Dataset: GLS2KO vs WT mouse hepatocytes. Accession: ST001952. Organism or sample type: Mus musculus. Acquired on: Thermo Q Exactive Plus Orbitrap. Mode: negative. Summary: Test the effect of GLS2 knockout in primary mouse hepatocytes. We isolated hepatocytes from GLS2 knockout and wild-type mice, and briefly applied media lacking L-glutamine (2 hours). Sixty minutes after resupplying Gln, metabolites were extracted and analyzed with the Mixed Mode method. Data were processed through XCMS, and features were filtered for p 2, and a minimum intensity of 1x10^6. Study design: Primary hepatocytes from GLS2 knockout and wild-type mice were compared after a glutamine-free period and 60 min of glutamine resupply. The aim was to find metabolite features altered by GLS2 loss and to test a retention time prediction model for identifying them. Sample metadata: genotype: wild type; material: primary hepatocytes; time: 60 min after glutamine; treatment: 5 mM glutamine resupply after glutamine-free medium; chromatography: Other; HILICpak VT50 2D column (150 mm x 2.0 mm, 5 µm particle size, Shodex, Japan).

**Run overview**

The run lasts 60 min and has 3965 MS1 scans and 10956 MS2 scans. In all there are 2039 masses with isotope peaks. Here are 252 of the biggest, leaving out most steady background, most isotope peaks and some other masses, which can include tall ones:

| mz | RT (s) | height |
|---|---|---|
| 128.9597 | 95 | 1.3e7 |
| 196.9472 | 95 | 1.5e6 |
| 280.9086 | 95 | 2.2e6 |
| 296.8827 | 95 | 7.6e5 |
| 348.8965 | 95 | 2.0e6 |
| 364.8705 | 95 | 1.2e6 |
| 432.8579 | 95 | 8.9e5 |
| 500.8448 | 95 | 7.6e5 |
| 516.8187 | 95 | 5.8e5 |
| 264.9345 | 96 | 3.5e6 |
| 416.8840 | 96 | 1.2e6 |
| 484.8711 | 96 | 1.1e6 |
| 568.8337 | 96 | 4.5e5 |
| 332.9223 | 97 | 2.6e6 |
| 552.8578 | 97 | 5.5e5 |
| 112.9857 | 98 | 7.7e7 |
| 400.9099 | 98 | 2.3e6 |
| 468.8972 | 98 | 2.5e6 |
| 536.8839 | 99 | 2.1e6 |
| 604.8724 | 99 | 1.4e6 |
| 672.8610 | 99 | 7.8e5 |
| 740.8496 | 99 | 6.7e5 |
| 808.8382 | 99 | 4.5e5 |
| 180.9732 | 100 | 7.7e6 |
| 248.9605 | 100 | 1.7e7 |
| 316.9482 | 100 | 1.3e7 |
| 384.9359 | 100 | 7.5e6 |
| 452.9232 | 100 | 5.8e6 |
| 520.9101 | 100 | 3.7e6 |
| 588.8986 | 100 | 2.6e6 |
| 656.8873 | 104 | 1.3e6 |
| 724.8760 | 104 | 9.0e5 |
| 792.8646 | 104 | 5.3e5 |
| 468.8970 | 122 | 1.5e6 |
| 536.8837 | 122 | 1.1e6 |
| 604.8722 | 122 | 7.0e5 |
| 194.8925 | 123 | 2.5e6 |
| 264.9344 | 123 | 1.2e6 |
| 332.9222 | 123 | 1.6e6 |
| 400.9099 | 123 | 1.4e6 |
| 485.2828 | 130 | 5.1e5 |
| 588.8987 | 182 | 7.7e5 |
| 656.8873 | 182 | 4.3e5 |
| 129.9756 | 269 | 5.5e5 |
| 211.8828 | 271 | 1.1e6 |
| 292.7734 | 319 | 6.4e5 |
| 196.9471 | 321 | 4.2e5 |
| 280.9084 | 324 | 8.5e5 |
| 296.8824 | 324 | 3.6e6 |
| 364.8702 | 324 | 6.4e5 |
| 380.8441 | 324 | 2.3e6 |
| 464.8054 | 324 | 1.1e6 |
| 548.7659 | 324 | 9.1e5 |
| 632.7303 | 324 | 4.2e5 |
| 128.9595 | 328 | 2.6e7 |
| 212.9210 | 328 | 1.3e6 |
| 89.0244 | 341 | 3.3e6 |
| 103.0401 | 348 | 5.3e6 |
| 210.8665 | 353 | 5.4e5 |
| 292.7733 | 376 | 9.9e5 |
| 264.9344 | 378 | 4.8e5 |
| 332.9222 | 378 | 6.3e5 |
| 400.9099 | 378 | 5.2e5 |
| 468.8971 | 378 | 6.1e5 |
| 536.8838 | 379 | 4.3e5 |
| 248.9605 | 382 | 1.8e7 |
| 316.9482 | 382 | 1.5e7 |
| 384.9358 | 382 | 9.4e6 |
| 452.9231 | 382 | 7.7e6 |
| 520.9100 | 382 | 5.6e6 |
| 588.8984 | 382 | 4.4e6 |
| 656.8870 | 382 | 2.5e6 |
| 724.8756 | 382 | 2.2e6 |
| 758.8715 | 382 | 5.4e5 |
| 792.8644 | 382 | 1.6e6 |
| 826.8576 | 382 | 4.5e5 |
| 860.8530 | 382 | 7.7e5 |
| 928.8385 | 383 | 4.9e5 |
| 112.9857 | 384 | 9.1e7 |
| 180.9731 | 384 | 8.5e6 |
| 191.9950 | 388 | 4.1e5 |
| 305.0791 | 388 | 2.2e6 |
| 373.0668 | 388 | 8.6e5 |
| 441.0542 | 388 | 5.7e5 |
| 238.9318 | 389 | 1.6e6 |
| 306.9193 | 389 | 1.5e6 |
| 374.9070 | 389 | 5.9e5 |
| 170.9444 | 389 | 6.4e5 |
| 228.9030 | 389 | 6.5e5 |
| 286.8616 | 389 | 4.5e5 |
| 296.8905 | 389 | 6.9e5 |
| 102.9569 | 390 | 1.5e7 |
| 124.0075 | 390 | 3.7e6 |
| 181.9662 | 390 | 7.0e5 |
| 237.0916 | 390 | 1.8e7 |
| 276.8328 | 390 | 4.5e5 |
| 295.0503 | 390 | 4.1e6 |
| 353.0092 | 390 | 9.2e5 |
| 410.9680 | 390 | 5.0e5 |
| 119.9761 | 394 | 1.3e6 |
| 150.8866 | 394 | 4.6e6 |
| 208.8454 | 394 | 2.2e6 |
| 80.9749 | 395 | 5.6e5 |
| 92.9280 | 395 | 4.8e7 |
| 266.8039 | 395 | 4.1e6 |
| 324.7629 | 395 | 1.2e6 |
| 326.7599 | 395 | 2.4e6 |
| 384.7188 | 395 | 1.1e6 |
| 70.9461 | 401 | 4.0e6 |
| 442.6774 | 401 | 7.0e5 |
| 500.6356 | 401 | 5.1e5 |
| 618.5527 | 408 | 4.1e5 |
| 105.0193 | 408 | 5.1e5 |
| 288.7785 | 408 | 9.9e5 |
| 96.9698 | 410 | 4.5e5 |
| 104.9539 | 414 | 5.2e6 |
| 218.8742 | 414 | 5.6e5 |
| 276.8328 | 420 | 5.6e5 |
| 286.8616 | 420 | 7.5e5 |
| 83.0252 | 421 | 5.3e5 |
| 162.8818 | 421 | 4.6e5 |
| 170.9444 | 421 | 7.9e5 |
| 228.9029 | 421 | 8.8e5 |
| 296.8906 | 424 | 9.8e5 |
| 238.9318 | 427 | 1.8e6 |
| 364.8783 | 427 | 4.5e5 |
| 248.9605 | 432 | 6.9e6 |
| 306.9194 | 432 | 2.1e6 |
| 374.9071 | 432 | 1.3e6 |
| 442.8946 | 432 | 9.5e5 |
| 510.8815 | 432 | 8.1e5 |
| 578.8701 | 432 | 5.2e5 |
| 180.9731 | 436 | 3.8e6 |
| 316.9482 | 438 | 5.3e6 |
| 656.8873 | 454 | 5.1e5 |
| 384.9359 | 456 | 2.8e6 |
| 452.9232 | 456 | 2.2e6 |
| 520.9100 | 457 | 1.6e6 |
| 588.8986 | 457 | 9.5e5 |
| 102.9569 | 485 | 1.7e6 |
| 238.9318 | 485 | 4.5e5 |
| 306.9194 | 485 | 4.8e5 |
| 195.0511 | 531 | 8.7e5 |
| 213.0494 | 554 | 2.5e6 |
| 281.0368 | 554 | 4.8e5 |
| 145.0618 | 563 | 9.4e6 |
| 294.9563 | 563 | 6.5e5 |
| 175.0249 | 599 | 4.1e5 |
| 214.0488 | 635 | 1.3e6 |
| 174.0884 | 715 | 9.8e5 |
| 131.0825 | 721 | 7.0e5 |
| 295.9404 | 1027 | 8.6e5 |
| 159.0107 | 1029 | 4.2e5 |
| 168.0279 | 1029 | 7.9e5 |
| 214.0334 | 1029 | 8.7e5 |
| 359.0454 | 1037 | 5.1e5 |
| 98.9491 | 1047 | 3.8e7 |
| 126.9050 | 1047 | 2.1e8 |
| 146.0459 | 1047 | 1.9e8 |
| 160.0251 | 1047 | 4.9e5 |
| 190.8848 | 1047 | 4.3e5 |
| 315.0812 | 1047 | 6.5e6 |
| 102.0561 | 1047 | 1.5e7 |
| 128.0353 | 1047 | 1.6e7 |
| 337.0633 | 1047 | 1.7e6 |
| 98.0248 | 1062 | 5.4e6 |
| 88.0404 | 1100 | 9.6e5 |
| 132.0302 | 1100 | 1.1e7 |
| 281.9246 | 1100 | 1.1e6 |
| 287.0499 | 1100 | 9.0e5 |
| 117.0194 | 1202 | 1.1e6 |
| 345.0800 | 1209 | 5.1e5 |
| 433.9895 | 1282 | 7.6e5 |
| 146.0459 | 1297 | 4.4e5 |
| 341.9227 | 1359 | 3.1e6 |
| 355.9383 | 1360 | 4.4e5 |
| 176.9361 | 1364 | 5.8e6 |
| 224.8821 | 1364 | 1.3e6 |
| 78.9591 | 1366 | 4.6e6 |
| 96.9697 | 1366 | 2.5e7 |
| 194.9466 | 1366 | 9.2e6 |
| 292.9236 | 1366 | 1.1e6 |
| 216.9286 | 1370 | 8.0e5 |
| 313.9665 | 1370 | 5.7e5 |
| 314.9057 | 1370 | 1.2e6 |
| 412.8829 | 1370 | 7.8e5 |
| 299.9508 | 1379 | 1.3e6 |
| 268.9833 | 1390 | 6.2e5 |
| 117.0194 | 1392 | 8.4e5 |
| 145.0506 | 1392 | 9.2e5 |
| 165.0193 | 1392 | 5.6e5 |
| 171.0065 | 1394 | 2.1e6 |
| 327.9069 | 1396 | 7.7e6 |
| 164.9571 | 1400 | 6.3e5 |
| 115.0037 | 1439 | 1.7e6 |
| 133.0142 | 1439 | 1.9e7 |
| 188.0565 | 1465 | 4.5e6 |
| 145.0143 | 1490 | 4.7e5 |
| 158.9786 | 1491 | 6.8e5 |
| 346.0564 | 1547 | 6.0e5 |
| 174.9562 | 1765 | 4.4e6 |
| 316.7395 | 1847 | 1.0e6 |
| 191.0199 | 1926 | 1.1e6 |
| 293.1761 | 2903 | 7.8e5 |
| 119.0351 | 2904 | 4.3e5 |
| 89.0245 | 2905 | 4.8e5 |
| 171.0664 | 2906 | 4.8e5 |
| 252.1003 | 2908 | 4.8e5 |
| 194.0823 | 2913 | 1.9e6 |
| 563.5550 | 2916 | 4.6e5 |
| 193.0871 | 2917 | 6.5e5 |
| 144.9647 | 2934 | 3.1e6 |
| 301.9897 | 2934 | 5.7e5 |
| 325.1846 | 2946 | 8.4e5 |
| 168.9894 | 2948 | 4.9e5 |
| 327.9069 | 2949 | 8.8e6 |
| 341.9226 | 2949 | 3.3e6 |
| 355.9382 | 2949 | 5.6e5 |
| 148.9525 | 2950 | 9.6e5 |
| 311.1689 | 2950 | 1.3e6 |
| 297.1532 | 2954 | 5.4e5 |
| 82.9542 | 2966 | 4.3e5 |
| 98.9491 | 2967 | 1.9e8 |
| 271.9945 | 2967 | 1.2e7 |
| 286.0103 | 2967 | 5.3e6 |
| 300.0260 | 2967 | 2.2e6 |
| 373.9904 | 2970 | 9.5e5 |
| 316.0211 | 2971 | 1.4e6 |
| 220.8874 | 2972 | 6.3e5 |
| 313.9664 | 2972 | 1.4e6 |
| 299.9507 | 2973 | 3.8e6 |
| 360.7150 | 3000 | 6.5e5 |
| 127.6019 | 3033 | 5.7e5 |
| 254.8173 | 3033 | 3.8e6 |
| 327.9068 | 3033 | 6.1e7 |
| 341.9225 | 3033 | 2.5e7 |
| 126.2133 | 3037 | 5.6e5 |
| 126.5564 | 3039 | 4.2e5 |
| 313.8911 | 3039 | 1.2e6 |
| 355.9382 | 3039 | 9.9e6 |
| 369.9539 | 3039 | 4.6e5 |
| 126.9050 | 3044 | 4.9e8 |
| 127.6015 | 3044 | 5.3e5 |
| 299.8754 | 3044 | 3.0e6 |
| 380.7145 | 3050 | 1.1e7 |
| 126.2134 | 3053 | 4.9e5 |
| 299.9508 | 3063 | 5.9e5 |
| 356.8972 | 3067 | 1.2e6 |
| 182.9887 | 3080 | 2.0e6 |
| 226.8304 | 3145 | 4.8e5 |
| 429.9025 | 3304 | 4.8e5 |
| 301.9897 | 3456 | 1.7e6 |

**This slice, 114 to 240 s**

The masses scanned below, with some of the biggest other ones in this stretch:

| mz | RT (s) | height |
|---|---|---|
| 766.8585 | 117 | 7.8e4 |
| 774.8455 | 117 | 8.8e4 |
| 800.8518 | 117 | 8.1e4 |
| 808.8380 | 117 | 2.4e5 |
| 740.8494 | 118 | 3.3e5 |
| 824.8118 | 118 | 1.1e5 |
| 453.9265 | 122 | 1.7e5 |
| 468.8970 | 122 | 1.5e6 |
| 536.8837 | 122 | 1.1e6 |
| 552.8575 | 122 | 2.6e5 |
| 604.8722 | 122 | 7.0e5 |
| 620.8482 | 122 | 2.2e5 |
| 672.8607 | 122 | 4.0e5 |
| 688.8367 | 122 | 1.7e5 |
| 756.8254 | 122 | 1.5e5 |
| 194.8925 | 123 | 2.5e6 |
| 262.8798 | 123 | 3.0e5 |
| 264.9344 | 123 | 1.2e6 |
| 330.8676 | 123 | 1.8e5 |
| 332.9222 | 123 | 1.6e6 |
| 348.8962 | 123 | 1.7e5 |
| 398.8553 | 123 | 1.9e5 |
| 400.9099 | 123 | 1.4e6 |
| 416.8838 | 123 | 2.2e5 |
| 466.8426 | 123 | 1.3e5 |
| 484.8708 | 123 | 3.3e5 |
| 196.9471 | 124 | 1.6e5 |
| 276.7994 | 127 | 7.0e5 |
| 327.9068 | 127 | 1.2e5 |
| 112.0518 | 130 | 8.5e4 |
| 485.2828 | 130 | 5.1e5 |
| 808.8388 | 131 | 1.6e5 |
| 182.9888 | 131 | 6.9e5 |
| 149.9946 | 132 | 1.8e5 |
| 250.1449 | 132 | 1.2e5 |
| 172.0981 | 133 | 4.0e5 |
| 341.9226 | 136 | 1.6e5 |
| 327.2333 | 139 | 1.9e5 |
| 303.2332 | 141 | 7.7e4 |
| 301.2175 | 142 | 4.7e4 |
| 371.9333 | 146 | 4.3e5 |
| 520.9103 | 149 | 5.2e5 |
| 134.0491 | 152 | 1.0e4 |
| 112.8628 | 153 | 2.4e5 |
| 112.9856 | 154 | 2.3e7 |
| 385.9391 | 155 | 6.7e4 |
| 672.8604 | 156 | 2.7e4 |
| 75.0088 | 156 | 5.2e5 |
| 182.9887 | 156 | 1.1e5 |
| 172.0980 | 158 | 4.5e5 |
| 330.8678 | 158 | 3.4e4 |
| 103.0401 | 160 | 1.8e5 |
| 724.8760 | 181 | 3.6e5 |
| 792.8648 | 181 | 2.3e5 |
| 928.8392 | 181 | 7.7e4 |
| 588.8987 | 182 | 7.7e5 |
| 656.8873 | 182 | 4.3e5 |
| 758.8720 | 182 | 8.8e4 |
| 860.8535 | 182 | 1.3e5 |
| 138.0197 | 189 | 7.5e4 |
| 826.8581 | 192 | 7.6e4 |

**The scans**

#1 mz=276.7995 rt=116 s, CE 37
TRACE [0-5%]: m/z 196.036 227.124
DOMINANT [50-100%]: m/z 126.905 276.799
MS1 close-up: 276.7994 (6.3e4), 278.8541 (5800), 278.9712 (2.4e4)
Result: Likely inorganic or metal-containing ion.

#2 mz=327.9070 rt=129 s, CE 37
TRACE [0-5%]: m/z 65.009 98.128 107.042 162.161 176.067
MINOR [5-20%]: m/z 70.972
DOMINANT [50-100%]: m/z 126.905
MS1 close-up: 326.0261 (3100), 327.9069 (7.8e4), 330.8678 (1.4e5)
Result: Likely inorganic or metal-containing ion.

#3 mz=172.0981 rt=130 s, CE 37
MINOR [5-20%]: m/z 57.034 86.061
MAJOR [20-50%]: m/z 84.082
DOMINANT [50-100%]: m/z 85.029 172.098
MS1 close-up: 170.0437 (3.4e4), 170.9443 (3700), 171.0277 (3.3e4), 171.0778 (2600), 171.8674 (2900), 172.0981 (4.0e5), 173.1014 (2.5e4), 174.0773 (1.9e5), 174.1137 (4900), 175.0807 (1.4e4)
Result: Likely formula C8H15NO3 ([M-H]-, ion C8H14NO3-).
Peak formulas, by exact mass:
172.098 = precursor
86.061 = C4H8NO- (C4H6O2 lost)
85.029 = C4H5O2- (C4H9NO lost)
84.082 = C5H10N- (C3H4O3 lost)
57.034 = C3H5O- (C5H9NO2 lost)
Ranked candidates for C8H15NO3 [M-H]-:
CC(C)(C(=O)O)N1CCOCC1: 0.33
none of these: 0.67

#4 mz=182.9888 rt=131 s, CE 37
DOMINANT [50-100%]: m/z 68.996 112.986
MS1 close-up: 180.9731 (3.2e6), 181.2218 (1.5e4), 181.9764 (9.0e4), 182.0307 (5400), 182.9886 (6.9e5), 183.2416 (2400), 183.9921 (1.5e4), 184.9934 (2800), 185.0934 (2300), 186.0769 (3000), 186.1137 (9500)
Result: Ion formula C3HF6O2-; adduct and structure open.
Peak formulas, by exact mass:
112.986 = C2F3O2- (CHF3 lost)
68.996 = CF3- (C2HF3O2 lost)

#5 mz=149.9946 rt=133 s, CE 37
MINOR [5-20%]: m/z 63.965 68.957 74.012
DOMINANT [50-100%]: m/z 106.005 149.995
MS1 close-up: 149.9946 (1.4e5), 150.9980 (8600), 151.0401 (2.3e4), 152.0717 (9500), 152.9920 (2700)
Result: Best ion formula, uncertain: C5N3O3-.
Peak formulas, by exact mass:
149.995 = precursor
106.005 = C4N3O- (CO2 lost)
Ranked candidates for C5HN3O3 [M-H]-:
[1,2]oxazolo[3,4-d]pyridazine-3,7-dione, O=C1N=NC=C2C(=O)ON=C12: 0.14
5-isocyanatopyridazine-3,4-dione, O=C=NC1=CN=NC(=O)C1=O: 0.03
none of these: 0.83

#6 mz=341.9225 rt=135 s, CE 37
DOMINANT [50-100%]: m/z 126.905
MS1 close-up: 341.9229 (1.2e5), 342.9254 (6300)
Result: Likely inorganic or metal-containing ion.

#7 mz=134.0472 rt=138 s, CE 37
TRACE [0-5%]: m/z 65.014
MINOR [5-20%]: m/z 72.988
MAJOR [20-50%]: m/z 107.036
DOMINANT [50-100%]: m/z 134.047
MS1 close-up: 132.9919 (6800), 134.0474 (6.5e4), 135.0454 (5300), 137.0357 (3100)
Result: Likely formula C5H5N5 ([M-H]-, ion C5H4N5-).
Peak formulas, by exact mass:
134.047 = precursor
107.036 = C4H3N4- (HCN lost)
65.014 = C3HN2- (C2H3N3 lost)
Ranked candidates for C5H5N5 [M-H]-:
Adenine, Nc1nc[nH]c2ncnc1-2: 0.48
1H-Pyrazolo[3,4-d]pyrimidin-4-amine, Nc1ncnc2[nH]ncc12: 0.09
none of these: 0.43

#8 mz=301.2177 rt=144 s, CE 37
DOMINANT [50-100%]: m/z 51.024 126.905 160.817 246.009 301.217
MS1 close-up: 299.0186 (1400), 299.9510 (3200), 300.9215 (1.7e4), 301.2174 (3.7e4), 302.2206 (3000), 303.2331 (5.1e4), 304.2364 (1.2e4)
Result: Best ion formula, uncertain: C20H29O2-. Some main peaks are unassigned, so the spectrum may be mixed.

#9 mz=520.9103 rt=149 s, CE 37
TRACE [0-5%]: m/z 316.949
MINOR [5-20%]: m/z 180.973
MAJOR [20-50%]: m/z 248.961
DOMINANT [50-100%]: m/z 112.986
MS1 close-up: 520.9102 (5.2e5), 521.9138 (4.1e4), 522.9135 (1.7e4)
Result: Likely inorganic or metal-containing ion.

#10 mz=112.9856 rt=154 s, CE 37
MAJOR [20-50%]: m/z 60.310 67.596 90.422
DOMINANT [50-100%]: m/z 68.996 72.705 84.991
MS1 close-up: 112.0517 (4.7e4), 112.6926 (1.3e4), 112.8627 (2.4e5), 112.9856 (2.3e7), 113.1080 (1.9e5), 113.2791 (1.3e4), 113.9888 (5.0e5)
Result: Best ion formula, uncertain: C2F3O2-. Possibly formed in the source. Some main peaks are unassigned, so the spectrum may be mixed.

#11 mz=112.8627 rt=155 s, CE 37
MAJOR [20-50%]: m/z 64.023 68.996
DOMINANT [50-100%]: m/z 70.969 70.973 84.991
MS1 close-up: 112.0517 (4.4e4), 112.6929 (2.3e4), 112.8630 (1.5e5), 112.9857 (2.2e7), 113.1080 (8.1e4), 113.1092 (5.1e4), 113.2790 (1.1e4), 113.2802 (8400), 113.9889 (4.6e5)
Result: Likely inorganic or metal-containing ion. The spectrum may be mixed.

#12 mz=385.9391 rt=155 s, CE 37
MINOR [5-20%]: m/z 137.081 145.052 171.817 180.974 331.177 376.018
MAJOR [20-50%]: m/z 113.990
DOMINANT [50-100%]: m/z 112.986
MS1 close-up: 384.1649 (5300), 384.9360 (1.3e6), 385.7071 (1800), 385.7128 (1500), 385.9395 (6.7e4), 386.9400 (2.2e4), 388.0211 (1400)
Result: Likely inorganic or metal-containing ion.

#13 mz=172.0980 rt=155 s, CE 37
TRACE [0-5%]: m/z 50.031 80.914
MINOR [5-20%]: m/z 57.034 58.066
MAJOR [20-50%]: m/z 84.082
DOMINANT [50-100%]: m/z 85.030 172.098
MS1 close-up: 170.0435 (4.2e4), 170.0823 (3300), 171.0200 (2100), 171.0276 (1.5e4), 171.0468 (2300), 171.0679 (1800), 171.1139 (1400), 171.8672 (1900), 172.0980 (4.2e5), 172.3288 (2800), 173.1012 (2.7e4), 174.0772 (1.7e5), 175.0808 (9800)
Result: Likely formula C8H15NO3 ([M-H]-, ion C8H14NO3-).
Peak formulas, by exact mass:
172.098 = precursor
85.030 = C4H5O2- (C4H9NO lost)
84.082 = C5H10N- (C3H4O3 lost)
58.066 = C3H8N- (C5H6O3 lost)
57.034 = C3H5O- (C5H9NO2 lost)
Ranked candidates for C8H15NO3 [M-H]-:
CC(C)(C(=O)O)N1CCOCC1: 0.32
none of these: 0.68

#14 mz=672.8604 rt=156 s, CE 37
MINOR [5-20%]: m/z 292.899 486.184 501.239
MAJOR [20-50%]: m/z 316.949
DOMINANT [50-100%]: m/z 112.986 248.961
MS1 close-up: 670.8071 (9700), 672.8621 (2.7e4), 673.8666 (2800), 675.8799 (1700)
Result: Likely inorganic or metal-containing ion.

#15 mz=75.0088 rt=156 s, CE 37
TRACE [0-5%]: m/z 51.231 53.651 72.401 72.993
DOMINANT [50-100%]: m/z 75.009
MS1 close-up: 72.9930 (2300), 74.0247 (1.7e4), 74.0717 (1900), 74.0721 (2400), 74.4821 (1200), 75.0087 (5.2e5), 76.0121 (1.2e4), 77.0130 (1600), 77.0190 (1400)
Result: Ion formula C2H3O3-; adduct and structure open. Possibly formed in the source.

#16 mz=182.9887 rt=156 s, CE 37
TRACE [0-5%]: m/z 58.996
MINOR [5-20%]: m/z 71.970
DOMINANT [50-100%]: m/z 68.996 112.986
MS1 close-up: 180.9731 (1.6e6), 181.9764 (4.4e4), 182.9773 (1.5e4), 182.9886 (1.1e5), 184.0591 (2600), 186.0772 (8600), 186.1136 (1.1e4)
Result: Ion formula C3HF6O2-; adduct and structure open.
Peak formulas, by exact mass:
112.986 = C2F3O2- (CHF3 lost)
68.996 = CF3- (C2HF3O2 lost)

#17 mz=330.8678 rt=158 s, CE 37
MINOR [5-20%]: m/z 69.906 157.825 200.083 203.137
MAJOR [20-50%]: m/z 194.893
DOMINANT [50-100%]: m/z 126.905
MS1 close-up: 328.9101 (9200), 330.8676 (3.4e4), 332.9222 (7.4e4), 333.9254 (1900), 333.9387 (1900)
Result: Likely inorganic or metal-containing ion.

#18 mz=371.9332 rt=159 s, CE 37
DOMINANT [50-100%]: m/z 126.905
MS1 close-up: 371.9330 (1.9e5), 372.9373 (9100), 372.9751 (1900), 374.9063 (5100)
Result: Likely inorganic or metal-containing ion.

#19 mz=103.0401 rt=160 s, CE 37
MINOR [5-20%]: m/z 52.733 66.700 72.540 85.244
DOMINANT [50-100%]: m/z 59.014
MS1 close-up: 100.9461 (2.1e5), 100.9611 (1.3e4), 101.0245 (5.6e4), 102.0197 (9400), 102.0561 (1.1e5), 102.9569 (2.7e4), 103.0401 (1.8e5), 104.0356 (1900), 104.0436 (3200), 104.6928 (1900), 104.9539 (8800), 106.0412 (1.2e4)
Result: Ion formula C4H7O3-; adduct and structure open. A better scan would help confirm this.
Peak formulas, by exact mass:
59.014 = C2H3O2- (C2H4O lost)

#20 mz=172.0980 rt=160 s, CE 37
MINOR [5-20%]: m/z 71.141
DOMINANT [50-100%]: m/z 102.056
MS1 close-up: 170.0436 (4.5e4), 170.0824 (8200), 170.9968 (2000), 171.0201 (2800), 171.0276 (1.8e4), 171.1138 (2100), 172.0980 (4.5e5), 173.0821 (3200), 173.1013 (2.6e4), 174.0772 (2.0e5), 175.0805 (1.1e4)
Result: Likely formula C8H15NO3 ([M-H]-, ion C8H14NO3-). Class: Carboxylic acids and derivatives.
Peak formulas, by exact mass:
102.056 = C4H8NO2- (C4H6O lost)

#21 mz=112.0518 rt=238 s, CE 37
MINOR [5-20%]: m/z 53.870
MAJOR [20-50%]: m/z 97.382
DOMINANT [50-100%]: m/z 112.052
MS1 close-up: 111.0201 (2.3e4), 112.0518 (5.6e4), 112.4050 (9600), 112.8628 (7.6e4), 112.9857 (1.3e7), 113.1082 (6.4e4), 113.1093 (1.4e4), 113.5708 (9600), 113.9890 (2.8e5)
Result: Ion formula C4H6N3O-; adduct and structure open. A better scan would help confirm this.

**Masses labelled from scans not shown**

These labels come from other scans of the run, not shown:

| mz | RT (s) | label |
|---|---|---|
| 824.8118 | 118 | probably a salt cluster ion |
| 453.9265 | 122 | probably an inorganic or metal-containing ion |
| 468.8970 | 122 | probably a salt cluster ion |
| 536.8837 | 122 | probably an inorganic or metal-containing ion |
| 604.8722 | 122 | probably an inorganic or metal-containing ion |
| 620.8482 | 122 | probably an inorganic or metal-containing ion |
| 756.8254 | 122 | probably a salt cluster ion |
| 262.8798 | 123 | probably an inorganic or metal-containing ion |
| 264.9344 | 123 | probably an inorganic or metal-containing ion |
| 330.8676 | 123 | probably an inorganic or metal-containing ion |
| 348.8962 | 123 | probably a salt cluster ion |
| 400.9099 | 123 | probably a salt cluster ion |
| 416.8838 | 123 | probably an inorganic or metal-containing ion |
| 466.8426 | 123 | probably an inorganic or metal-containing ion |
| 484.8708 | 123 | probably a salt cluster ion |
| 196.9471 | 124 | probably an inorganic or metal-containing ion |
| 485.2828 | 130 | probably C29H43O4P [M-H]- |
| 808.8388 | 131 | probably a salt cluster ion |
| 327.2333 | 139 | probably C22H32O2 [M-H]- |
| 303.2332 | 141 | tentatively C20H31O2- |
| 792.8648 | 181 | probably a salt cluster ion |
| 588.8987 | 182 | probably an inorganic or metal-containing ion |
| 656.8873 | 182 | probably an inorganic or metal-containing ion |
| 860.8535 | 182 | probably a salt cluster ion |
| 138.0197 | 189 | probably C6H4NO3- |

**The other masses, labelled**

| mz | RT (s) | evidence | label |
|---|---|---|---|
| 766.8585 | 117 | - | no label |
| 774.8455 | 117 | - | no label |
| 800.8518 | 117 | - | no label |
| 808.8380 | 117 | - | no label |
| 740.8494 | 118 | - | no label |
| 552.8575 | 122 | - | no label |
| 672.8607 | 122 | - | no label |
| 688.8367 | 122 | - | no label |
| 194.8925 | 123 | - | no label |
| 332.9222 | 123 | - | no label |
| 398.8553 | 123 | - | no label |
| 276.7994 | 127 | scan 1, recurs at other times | probably an inorganic or metal-containing ion (perhaps background, or a peak's tail) |
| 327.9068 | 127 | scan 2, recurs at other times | probably an inorganic or metal-containing ion (perhaps background, or a peak's tail) |
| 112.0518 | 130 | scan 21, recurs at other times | probably C4H6N3O- (perhaps background, or a peak's tail) |
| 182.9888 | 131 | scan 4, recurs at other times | C3HF6O2- (perhaps background, or a peak's tail) |
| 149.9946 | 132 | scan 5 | tentatively C5N3O3- |
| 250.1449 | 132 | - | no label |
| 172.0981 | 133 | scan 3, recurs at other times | probably C8H15NO3 [M-H]- (perhaps background, or a peak's tail) |
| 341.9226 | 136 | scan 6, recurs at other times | probably an inorganic or metal-containing ion (perhaps background, or a peak's tail) |
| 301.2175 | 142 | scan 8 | tentatively C20H29O2- (the spectrum may be mixed) |
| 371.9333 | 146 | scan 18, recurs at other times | probably an inorganic or metal-containing ion (perhaps background, or a peak's tail) |
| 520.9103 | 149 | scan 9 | probably an inorganic or metal-containing ion |
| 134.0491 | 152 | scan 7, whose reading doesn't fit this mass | no label |
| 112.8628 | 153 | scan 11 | probably an inorganic or metal-containing ion |
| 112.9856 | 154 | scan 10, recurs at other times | tentatively C2F3O2- (the spectrum may be mixed) (perhaps background, or a peak's tail) |
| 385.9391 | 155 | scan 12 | probably an inorganic or metal-containing ion |
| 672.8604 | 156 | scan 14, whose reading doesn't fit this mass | no label |
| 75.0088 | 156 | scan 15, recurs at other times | probably C2H3O3- (perhaps background, or a peak's tail) |
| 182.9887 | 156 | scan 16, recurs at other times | C3HF6O2- (perhaps background, or a peak's tail) |
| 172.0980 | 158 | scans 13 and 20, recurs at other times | probably C8H15NO3 [M-H]- (perhaps background, or a peak's tail) |
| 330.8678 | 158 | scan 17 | probably an inorganic or metal-containing ion |
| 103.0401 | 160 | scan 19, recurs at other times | probably C4H7O3- (perhaps background, or a peak's tail) |
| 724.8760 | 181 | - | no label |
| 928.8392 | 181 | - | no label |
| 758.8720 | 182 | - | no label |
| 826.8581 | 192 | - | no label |